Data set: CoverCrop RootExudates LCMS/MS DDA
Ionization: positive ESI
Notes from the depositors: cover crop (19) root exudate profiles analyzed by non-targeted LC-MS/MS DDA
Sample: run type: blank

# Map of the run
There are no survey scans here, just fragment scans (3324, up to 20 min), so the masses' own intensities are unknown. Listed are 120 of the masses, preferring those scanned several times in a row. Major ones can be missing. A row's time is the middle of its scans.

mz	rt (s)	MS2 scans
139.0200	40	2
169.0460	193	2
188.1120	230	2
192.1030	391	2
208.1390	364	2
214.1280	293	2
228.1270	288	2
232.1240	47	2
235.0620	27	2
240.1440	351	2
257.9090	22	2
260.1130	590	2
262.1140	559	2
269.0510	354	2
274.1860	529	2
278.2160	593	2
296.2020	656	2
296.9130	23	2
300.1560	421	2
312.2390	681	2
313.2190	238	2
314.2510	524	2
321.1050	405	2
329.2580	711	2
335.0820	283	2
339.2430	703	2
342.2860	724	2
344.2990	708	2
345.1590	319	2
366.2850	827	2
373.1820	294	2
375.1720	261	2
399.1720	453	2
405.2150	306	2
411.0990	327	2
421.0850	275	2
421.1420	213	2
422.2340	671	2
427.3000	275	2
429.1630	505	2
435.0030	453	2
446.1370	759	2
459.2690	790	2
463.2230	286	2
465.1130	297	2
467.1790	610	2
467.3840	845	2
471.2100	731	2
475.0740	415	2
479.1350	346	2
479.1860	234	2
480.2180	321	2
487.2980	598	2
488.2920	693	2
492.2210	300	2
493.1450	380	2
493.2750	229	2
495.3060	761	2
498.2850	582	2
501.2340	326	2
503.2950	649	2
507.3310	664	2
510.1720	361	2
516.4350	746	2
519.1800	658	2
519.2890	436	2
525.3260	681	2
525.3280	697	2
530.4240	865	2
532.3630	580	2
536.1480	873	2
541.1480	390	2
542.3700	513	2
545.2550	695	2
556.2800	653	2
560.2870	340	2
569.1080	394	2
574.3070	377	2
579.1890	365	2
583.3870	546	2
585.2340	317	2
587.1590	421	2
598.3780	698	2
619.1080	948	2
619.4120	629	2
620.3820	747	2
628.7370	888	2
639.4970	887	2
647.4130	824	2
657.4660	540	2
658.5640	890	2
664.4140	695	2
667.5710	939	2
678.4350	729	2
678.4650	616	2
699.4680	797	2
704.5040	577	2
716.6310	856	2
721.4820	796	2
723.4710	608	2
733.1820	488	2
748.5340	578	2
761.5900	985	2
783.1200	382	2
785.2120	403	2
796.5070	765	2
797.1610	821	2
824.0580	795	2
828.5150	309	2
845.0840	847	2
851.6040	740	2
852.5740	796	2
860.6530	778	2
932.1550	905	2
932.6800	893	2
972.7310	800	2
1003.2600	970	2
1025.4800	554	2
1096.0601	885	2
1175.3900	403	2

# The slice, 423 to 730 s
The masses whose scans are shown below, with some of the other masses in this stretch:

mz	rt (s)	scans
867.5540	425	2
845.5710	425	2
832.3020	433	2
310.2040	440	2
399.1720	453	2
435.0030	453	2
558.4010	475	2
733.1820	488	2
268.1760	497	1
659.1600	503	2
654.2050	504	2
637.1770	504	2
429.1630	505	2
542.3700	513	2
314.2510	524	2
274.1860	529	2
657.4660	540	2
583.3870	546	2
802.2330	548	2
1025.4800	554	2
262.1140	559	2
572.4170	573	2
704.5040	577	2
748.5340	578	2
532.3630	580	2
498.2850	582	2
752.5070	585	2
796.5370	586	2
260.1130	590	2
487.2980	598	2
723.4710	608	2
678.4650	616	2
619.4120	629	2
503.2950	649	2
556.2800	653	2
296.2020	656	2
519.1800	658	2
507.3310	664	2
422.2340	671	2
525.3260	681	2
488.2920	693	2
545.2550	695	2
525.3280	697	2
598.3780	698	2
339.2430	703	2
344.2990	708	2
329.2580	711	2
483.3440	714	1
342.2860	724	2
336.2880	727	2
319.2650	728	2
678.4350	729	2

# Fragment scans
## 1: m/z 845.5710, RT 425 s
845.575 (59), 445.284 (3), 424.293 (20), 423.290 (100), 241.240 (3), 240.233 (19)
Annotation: Tentative composition C40H85N4O10S2+. (p = 0.71).
Peak assignments:
  845.575 C40H85N4O10S2+ precursor
  240.233 C15H30NO+

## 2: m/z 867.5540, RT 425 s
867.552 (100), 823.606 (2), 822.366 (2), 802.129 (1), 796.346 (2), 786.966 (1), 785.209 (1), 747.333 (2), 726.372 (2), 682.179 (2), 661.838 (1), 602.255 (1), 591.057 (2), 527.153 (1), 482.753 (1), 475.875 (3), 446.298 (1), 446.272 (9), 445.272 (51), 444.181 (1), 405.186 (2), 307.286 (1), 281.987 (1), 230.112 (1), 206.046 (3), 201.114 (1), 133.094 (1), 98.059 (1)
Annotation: Tentative composition C40H84N4NaO10S2+. This ion alone may not settle the call. (p = 0.69)

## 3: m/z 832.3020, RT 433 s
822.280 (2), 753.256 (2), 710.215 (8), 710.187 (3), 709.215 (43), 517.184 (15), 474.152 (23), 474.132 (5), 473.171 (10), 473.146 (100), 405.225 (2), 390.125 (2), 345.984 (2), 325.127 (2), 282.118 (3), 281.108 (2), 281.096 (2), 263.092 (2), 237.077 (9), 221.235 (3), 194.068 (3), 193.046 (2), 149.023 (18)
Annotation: Tentative composition C40H50NO18+. (p = 0.82).
Peak assignments:
  517.184 C30H29O8+
  474.132 C12H28NO18+
  237.077 C12H13O5+
  149.023 C8H5O3+

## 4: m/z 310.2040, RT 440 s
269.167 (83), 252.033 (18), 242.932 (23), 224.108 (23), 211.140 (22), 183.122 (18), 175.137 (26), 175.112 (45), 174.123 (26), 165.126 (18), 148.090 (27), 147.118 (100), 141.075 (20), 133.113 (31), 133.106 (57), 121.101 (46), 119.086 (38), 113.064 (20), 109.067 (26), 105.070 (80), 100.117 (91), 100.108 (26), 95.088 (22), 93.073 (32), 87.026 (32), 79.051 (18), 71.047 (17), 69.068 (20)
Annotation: Tentative composition C17H28NO4+. This scan alone may not settle the call.

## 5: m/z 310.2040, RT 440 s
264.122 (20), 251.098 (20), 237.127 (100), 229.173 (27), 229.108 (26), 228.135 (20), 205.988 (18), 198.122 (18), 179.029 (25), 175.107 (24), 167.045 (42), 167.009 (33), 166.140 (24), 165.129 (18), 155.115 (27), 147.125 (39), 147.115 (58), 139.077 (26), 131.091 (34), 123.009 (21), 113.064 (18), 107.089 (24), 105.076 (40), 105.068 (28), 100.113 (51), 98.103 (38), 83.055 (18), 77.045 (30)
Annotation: Tentative composition C17H28NO4+. This scan alone may not settle the call.

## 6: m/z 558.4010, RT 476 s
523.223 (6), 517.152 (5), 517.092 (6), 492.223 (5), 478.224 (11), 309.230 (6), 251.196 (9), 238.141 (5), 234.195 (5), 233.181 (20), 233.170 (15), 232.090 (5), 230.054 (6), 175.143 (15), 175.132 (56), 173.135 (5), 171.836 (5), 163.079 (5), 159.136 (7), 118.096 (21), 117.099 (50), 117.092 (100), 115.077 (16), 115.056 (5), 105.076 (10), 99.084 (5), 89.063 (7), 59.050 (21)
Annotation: Tentative composition C30H56NO8+. (p = 0.59).
Peak assignments:
  175.132 C9H19O3+
  117.092 C6H13O2+
  59.050 C3H7O+

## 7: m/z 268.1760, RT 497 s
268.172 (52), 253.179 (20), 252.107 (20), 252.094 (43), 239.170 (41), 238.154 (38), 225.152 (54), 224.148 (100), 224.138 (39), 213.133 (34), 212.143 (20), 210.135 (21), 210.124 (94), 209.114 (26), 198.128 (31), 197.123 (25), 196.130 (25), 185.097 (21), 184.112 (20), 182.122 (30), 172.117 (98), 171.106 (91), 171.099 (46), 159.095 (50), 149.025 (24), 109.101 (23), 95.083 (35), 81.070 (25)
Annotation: Tentative composition C11H26NO6+. This spectrum alone may not be enough to confirm it.

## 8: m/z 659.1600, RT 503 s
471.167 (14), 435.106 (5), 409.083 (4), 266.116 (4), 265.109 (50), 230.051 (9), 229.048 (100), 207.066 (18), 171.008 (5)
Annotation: Tentative composition C29H32NaO16+. This scan alone may not settle the call. (p = 0.69).
Peak assignments:
  409.083 C11H21O16+
  265.109 C14H17O5+
  207.066 C11H11O4+

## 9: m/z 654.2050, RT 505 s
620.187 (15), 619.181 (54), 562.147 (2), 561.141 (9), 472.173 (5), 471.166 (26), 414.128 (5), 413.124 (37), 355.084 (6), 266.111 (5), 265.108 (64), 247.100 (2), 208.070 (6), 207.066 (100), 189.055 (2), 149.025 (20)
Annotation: Tentative composition C29H36NO16+. This ion alone may not settle the call. (p = 0.64).
Peak assignments:
  561.141 C23H29O16+ (loss of C6H7N)
  472.173 C28H26NO6+
  413.124 C22H21O8+
  265.108 C14H17O5+
  207.066 C11H11O4+
  149.025 C8H5O3+

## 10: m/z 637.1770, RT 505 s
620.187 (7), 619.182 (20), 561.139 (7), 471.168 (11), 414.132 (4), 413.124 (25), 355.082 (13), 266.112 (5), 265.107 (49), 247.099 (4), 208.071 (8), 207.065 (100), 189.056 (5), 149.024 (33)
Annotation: Tentative composition C29H33O16+. (p = 0.55).
Peak assignments:
  561.139 C23H29O16+ (loss of C6H4)
  413.124 C22H21O8+
  355.082 C19H15O7+
  265.107 C14H17O5+
  207.065 C11H11O4+
  189.056 C11H9O3+
  149.024 C8H5O3+

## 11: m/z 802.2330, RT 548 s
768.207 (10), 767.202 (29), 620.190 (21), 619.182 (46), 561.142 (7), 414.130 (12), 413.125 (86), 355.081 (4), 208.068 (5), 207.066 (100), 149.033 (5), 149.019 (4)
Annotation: Tentative composition C41H40NO16+. (p = 0.74). Class: Carboxylic acids and derivatives.
Peak assignments:
  767.202 C41H35O15+ (loss of H2O + NH3)
  620.190 C36H30NO9+
  619.182 C33H31O12+
  355.081 C19H15O7+
  207.066 C11H11O4+

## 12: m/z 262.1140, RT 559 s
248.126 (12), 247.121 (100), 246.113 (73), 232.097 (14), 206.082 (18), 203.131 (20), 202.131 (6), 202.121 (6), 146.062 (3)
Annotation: Reads as calcium adduct ion (CaC10H24NO2S+). (p = 0.55)

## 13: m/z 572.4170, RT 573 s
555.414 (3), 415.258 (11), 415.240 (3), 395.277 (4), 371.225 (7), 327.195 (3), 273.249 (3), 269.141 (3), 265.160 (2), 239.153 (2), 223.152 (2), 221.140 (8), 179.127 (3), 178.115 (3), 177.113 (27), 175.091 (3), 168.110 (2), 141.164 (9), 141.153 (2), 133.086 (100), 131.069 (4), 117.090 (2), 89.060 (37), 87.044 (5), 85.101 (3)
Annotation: Tentative composition C31H58NO8+. This scan alone may not settle the call. (p = 0.72).
Peak assignments:
  141.164 C10H21+
  131.069 C6H11O3+
  87.044 C4H7O2+

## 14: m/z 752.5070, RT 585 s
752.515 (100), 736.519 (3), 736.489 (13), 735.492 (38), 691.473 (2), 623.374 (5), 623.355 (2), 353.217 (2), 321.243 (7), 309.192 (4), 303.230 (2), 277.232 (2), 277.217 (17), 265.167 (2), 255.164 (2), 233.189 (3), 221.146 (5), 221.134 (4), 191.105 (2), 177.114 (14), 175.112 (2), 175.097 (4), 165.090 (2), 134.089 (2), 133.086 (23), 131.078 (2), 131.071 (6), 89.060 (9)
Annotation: Ion formula C38H74NO13+; adduct and structure open. (p = 0.96).
Peak assignments:
  752.515 C38H74NO13+ precursor
  736.489 C37H70NO13+ (loss of CH4)
  735.492 C38H71O13+ (loss of NH3)
  353.217 C16H33O8+
  321.243 C20H33O3+
  309.192 C14H29O7+
  303.230 C20H31O2+
  277.217 C18H29O2+
  233.189 C16H25O+
  221.134 C17H17+
  191.105 C12H15O2+
  175.112 C12H15O+
  175.097 C8H15O4+
  165.090 C10H13O2+
  133.086 C6H13O3+
  131.071 C6H11O3+
  89.060 C4H9O2+

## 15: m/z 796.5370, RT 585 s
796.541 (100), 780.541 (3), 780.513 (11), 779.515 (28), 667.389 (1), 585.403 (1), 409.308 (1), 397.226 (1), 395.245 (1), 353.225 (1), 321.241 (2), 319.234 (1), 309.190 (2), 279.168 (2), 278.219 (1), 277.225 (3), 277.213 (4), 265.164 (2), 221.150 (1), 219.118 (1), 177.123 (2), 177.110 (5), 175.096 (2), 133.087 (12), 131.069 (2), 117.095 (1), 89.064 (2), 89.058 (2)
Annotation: Ion formula C40H78NO14+; adduct and structure open. (p = 0.96).
Peak assignments:
  796.541 C40H78NO14+ precursor
  780.513 C39H74NO14+ (loss of CH4)
  779.515 C40H75O14+ (loss of NH3)
  321.241 C20H33O3+
  309.190 C14H29O7+
  265.164 C12H25O6+
  175.096 C8H15O4+
  133.087 C6H13O3+

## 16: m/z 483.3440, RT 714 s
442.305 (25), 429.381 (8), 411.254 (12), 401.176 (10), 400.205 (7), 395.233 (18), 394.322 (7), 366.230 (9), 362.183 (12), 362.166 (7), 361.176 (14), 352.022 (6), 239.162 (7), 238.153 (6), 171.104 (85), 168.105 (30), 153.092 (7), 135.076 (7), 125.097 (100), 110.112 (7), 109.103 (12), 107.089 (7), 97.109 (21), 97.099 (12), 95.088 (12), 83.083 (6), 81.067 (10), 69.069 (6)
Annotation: Tentative composition C26H47N2O6+. This spectrum alone may not be enough to confirm it. (p = 0.52).
Peak assignments:
  366.230 C20H32NO5+
  153.092 C9H13O2+
  135.076 C4H11N2O3+
  125.097 C8H13O+
  69.069 C5H9+
Structure candidates for C26H43NO6 [M+NH4]+, most likely first:
  glycohyocholic acid, CC(CCC(=O)NCC(=O)O)C1CCC2C3C(O)C(O)C4CC(O)CCC4(C)C3CCC12C (7%)
  CC(CCC(=O)NCC(=O)O)C1CCC2C3(O)CCC4CC(O)CCC4(C)C3CC(O)C12C (3%)
  glycocholic acid, CC(CCC(=O)NCC(=O)O)C1CCC2C3C(O)CC4CC(O)CCC4(C)C3CC(O)C12C (3%)
  something else (87%)

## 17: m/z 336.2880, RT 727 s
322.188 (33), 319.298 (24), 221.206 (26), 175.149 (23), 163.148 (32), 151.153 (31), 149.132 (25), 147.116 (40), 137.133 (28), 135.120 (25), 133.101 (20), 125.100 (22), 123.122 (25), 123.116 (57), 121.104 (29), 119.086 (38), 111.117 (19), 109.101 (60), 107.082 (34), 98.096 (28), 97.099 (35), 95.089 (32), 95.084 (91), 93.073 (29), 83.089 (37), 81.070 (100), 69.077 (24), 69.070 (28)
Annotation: Ion formula C21H38NO2+; adduct and structure open. (p = 0.93).
Peak assignments:
  175.149 C13H19+
  163.148 C12H19+
  149.132 C11H17+
  147.116 C11H15+
  137.133 C10H17+
  133.101 C10H13+
  123.116 C9H15+
  119.086 C9H11+
  111.117 C8H15+
  109.101 C8H13+
  98.096 C6H12N+
  95.084 C7H11+
  81.070 C6H9+
  69.070 C5H9+

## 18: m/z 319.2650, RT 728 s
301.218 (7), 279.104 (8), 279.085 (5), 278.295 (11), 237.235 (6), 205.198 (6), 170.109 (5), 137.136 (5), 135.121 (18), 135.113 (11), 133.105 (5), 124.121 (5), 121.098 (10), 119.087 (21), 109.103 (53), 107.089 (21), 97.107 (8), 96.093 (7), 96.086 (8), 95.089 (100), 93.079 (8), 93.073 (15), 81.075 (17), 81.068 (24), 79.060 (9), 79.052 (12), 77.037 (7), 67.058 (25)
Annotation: Tentative composition C21H35O2+. Some main peaks are unassigned, so the spectrum may be mixed.

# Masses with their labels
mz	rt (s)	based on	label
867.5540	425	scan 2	tentatively C40H84N4NaO10S2+
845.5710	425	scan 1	tentatively C40H85N4O10S2+
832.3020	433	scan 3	tentatively C40H50NO18+
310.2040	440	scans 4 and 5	tentatively C17H28NO4+
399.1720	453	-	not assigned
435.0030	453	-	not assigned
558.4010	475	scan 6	tentatively C30H56NO8+
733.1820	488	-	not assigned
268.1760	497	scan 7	tentatively C11H26NO6+
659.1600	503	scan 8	tentatively C29H32NaO16+
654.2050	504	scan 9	tentatively C29H36NO16+
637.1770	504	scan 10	tentatively C29H33O16+
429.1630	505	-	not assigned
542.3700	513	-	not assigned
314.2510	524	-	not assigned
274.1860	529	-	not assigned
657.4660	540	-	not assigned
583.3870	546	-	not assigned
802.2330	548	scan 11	tentatively C41H40NO16+
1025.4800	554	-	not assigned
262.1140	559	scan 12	probably a calcium adduct ion
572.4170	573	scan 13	tentatively C31H58NO8+, in a PEG-type series, so probably a contaminant
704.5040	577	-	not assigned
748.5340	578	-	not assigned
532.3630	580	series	likely a PEG-type polymer or detergent, one of a series 44.026 Da apart in neutral mass
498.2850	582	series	likely a PEG-type polymer or detergent, one of a series 44.026 Da apart in neutral mass
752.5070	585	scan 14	C38H74NO13+, in a PEG-type series, so probably a contaminant
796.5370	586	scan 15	C40H78NO14+, in a PEG-type series, so probably a contaminant
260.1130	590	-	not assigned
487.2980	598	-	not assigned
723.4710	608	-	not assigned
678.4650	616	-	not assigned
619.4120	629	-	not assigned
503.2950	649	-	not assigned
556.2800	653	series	likely a PEG-type polymer or detergent, one of a series 44.026 Da apart in neutral mass
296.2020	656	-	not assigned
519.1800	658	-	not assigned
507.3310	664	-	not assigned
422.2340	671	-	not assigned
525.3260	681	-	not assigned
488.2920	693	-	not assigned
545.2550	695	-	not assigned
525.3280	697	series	likely a PEG-type polymer or detergent, one of a series 44.026 Da apart in neutral mass
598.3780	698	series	likely a PEG-type polymer or detergent, one of a series 44.026 Da apart in neutral mass
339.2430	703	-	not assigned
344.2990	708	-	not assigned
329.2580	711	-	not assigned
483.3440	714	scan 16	tentatively C26H47N2O6+
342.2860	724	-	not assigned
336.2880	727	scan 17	C21H38NO2+
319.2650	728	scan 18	tentatively C21H35O2+ (the spectrum may be mixed)
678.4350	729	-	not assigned